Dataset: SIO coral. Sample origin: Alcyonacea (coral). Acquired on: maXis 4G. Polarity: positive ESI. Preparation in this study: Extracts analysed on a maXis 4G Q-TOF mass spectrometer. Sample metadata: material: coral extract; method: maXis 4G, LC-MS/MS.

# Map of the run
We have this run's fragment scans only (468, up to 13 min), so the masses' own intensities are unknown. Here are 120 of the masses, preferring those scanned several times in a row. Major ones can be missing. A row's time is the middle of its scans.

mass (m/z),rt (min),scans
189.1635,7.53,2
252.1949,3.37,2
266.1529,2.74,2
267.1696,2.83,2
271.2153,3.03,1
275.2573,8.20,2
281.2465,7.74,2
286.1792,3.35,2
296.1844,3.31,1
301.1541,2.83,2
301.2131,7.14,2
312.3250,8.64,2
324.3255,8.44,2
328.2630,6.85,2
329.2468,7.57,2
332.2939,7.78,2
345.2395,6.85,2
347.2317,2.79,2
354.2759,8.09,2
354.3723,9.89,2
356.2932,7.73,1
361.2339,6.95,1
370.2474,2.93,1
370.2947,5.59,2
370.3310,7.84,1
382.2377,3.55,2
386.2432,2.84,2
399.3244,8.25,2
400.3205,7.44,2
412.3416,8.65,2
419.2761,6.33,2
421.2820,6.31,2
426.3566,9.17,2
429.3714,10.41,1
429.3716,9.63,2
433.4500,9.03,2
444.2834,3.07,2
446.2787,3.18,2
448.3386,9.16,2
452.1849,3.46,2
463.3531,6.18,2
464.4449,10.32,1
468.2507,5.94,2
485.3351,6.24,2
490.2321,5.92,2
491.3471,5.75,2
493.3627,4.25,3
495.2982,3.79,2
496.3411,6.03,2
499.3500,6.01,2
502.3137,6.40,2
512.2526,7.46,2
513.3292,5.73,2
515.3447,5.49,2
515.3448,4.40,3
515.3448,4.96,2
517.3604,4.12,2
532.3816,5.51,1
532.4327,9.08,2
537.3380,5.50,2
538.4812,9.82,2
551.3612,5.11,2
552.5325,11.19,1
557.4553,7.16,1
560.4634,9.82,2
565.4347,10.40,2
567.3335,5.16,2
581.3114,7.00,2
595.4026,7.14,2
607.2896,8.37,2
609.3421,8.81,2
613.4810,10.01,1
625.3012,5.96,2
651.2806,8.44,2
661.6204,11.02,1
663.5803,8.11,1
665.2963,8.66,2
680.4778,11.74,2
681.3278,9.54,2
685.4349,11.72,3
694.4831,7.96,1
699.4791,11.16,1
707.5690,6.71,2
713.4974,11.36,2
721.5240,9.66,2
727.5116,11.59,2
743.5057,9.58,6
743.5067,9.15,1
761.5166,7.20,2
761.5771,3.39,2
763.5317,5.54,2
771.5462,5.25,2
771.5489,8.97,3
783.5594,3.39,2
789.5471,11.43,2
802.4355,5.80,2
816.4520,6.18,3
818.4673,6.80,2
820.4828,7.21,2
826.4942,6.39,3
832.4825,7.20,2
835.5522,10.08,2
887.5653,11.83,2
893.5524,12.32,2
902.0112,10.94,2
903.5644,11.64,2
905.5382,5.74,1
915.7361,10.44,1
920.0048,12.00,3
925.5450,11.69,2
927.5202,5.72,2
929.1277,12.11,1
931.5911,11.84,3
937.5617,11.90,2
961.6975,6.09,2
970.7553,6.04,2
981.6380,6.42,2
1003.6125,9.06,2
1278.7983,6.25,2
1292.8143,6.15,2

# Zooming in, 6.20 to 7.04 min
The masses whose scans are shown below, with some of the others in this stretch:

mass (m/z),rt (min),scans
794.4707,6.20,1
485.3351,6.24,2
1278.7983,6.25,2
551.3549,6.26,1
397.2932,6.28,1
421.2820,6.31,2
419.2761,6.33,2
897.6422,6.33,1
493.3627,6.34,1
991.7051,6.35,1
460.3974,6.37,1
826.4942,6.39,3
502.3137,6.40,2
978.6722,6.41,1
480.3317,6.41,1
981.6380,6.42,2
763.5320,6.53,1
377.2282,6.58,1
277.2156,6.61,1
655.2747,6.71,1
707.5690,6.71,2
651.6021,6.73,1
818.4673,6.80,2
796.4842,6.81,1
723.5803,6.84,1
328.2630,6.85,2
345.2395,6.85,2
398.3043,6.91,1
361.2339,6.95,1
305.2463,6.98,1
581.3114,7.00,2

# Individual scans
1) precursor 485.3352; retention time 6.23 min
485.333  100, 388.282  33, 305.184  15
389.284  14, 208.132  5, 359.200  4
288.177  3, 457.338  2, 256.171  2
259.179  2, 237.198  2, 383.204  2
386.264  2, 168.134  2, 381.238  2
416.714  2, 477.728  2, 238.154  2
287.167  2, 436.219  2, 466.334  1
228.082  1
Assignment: Ion formula probably C27H46N2NaO4+. This scan alone may not settle the call.
Peak assignments: m/z 208.132 C12H18NO2+ | m/z 259.179 C16H23N2O+ | m/z 305.184 C17H25N2O3+ (loss of C10H21NaO) | m/z 381.238 C23H34NaO3+ (loss of C4H12N2O) | m/z 386.264 C22H37NNaO3+ (loss of C5H9NO) | m/z 457.338 C26H46N2NaO3+ (loss of CO) | m/z 485.333 C27H46N2NaO4+ precursor

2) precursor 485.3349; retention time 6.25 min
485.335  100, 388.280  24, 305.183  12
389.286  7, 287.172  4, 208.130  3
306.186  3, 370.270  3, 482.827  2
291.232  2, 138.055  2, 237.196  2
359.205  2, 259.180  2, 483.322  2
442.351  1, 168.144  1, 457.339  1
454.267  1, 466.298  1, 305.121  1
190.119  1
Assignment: Ion formula probably C27H46N2NaO4+.
Peak assignments: m/z 138.055 C7H8NO2+ | m/z 190.119 C10H17NNaO+ | m/z 208.130 C10H19NNaO2+ | m/z 237.196 C14H25N2O+ | m/z 259.180 C16H23N2O+ | m/z 287.172 C15H24N2NaO2+ (loss of C12H22O2) | m/z 291.232 C19H31O2+ (loss of C8H15N2NaO2) | m/z 305.183 C15H26N2NaO3+ (loss of C12H20O) | m/z 370.270 C22H37NNaO2+ (loss of C5H9NO2) | m/z 388.280 C22H39NNaO3+ (loss of C5H7NO) | m/z 457.339 C26H46N2NaO3+ (loss of CO) | m/z 485.335 C27H46N2NaO4+ precursor

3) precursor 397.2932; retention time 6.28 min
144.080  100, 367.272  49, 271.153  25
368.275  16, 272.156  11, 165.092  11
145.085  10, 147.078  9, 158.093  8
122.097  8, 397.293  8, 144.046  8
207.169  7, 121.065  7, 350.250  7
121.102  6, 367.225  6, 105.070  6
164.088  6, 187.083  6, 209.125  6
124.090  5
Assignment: By mass alone: 144.080 C10H10N+, 121.065 C8H9O+, 105.070 C8H9+.

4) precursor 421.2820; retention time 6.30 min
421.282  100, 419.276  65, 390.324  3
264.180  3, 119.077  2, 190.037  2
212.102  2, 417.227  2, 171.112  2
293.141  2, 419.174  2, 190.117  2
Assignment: Ion formula probably C25H38N2NaO2+. This ion alone may not settle the call.

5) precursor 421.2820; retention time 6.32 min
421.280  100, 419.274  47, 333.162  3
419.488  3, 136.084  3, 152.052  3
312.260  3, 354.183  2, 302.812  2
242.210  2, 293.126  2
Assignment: Ion formula probably C25H38N2NaO2+. This ion alone may not settle the call.

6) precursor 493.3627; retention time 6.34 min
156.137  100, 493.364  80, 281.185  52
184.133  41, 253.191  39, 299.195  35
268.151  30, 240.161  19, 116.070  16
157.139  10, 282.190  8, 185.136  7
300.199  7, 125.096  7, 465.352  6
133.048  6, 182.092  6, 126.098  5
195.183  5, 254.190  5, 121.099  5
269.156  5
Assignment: Ion formula probably C28H49N2O5+.
Peak assignments: m/z 116.070 C5H10NO2+ | m/z 125.096 C8H13O+ | m/z 133.048 C5H9O4+ | m/z 156.137 C9H18NO+ | m/z 184.133 C10H18NO2+ | m/z 240.161 C16H20N2+• | m/z 253.191 C14H25N2O2+ | m/z 254.190 C18H24N+ | m/z 281.185 C15H25N2O3+ | m/z 299.195 C15H27N2O4+ (loss of C13H22O) | m/z 493.364 C28H49N2O5+ precursor

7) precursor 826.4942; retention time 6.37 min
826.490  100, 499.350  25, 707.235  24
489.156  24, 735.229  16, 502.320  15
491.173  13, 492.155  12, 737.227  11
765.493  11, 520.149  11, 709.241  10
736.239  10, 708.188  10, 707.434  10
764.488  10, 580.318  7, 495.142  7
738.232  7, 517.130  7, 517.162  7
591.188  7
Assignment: Ion formula probably C42H69N5NaO10+. This ion alone may not settle the call.

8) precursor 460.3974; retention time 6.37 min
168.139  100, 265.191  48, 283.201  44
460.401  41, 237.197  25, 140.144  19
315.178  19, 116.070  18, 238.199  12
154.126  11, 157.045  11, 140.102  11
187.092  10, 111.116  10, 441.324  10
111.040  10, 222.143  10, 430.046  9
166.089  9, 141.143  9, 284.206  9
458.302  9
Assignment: By mass alone: 168.139 C10H18NO+, 140.144 C9H18N+, 116.070 C5H10NO2+, 111.116 C8H15+.

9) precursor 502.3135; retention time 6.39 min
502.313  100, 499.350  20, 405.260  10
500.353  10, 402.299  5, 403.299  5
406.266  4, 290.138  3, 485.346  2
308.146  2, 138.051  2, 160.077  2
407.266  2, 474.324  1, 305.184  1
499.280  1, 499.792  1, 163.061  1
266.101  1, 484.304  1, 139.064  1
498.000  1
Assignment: Ion formula probably C27H45NNaO6+. This ion alone may not settle the call.

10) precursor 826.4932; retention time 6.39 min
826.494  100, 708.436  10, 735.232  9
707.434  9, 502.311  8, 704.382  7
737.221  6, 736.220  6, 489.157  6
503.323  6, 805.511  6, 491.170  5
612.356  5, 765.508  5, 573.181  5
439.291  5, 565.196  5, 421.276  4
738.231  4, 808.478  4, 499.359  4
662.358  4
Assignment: Ion C42H69N5NaO10+, likely [M+Na]+ of C42H69N5O10; structure open. This ion alone may not settle the call.
Peak assignments: m/z 421.276 C20H38N4NaO4+ | m/z 489.157 C20H26N4NaO9+ | m/z 662.358 C32H53N3NaO10+ (loss of C10H16N2) | m/z 708.436 C35H63N3NaO10+ (loss of C7H6N2) | m/z 808.478 C42H67N5NaO9+ (loss of H2O) | m/z 826.494 C42H69N5NaO10+ precursor

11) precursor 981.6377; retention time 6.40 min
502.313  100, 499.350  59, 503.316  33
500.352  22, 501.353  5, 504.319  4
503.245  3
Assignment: Ion formula C54H90N2NaO12+; adduct and structure open. Likely class: Steroids and steroid derivatives.

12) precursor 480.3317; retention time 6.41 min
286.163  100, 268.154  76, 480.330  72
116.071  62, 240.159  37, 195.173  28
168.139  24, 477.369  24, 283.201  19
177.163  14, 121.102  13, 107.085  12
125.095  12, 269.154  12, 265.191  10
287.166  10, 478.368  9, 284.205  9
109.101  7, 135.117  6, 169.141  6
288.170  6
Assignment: Ion formula probably C27H46NO6+.
Peak assignments: m/z 107.085 C8H11+ | m/z 109.101 C8H13+ | m/z 116.071 C5H10NO2+ | m/z 121.102 C9H13+ | m/z 125.095 C8H13O+ | m/z 135.117 C10H15+ | m/z 177.163 C13H21+ | m/z 195.173 C13H23O+ | m/z 240.159 C13H22NO3+ | m/z 268.154 C14H22NO4+ | m/z 286.163 C14H24NO5+ (loss of C13H22O) | m/z 480.330 C27H46NO6+ precursor

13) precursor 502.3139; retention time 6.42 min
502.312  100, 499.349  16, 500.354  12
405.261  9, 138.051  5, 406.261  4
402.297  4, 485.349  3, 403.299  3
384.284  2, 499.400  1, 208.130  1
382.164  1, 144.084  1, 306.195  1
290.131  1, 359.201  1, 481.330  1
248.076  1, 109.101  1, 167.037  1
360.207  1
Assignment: Ion formula probably C27H45NNaO6+. This ion alone may not settle the call.

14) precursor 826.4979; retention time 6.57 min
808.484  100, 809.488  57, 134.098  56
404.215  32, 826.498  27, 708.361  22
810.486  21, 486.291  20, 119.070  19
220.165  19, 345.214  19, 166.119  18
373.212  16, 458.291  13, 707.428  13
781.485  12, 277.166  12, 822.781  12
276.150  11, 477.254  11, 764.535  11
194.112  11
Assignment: Neutral losses: H2O to 808.484. By mass alone: 119.070 C5H11O3+.

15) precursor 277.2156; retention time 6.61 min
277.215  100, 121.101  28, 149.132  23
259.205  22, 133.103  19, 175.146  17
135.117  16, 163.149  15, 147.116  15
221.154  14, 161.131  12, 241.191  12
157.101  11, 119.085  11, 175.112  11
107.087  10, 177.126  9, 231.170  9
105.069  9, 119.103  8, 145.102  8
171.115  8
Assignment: Ion formula C18H29O2+; adduct and structure open.

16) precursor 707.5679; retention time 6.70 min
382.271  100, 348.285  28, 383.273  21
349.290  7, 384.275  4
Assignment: Ranked ion formulas (unconfirmed): C38H80N2O7P+, score 0.47.

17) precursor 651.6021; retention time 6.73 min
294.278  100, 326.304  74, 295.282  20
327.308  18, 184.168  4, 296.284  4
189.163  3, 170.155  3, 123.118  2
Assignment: Ion formula probably C40H79N2O4+.
Peak assignments: m/z 294.278 C19H36NO+ | m/z 326.304 C20H40NO2+

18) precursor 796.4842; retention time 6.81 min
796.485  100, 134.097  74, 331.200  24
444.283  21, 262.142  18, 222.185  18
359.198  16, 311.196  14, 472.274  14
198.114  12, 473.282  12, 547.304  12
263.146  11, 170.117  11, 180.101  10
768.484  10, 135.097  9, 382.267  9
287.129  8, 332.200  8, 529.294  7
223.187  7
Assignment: By mass alone: 134.097 C9H12N+.

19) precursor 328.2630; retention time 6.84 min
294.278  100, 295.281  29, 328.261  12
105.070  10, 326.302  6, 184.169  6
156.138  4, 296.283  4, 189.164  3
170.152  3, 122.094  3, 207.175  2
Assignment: Ion formula probably C22H34NO+. This scan alone may not settle the call. Much of the strong signal is not assigned to this ion.

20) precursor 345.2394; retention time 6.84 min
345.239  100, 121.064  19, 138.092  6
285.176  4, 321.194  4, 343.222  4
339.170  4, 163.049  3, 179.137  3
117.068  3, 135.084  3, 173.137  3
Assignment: Ion formula probably C20H34NaO3+. This ion alone may not settle the call.

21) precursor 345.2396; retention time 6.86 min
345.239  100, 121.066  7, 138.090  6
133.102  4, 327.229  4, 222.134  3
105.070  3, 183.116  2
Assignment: Ion formula probably C20H34NaO3+. This ion alone may not settle the call.

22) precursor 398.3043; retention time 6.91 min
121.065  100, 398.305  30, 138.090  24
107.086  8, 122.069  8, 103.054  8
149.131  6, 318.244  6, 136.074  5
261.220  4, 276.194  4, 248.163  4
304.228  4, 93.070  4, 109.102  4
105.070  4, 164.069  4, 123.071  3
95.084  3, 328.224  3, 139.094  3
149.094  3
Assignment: Ion formula C26H40NO2+; adduct and structure open. Likely class: Phenols.
Peak assignments: m/z 103.054 C8H7+ | m/z 107.086 C8H11+ | m/z 121.065 C8H9O+ | m/z 136.074 C8H10NO+ | m/z 149.131 C11H17+ | m/z 248.163 C15H22NO2+ (loss of C11H18) | m/z 261.220 C18H29O+ (loss of C8H11NO) | m/z 276.194 C17H26NO2+ (loss of C9H14) | m/z 398.305 C26H40NO2+ precursor

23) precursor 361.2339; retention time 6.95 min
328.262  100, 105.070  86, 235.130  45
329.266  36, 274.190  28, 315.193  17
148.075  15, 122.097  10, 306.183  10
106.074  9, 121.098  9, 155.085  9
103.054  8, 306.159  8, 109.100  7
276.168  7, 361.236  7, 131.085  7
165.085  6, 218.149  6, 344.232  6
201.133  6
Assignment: Ion formula probably C20H34NaO4+. This scan alone may not settle the call.
Peak assignments: m/z 103.054 C8H7+ | m/z 105.070 C8H9+ | m/z 131.085 C10H11+ | m/z 155.085 C12H11+ | m/z 235.130 C12H20NaO3+ (loss of C8H14O) | m/z 315.193 C18H28NaO3+ (loss of C2H6O) | m/z 361.236 C20H34NaO4+ precursor

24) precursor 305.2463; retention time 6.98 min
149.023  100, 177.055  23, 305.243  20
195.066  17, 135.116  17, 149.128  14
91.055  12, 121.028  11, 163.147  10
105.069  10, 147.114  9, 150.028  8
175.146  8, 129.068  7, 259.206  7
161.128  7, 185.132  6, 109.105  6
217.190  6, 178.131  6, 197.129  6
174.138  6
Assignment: Ion formula probably C20H33O2+. Much of the strong signal is not assigned to this ion.

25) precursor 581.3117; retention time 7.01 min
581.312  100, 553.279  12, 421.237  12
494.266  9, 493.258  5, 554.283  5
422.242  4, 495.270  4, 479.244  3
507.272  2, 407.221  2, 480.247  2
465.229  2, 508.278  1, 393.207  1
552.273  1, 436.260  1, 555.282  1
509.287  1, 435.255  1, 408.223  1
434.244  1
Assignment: Ion C35H41N4O4+, likely [M+H]+ of C35H40N4O4; structure open.
Peak assignments: m/z 493.258 C31H33N4O2+ (loss of C4H8O2) | m/z 494.266 C33H36NO3+ (loss of C2H5N3O) | m/z 507.272 C32H35N4O2+ (loss of C3H6O2) | m/z 509.287 C32H37N4O2+ (loss of C3H4O2) | m/z 553.279 C33H37N4O4+ (loss of C2H4) | m/z 581.312 C35H41N4O4+ precursor

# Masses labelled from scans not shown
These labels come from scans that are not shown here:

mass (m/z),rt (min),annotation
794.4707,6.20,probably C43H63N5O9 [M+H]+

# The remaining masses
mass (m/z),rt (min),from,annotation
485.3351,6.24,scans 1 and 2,tentatively C27H46N2NaO4+
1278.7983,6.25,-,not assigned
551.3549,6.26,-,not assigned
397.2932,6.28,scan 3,not assigned
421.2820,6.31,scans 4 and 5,tentatively C25H38N2NaO2+
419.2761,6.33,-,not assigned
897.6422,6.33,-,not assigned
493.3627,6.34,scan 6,tentatively C28H49N2O5+
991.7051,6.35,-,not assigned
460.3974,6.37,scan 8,not assigned
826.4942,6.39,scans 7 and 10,probably C42H69N5O10 [M+Na]+
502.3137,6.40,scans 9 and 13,tentatively C27H45NNaO6+
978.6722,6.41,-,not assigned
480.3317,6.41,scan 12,tentatively C27H46NO6+
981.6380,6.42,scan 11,C54H90N2NaO12+
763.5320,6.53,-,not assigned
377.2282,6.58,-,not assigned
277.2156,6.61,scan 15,probably C18H29O2+
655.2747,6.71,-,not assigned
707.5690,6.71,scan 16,not assigned
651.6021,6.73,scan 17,tentatively C40H79N2O4+
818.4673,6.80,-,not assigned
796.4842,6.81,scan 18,not assigned
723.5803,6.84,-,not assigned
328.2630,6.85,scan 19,tentatively C22H34NO+ (the spectrum may be mixed)
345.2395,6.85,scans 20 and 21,tentatively C20H34NaO3+
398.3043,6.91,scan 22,C26H40NO2+
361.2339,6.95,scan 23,tentatively C20H34NaO4+
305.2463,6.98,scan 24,tentatively C20H33O2+ (the spectrum may be mixed)
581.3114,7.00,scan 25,probably C35H40N4O4 [M+H]+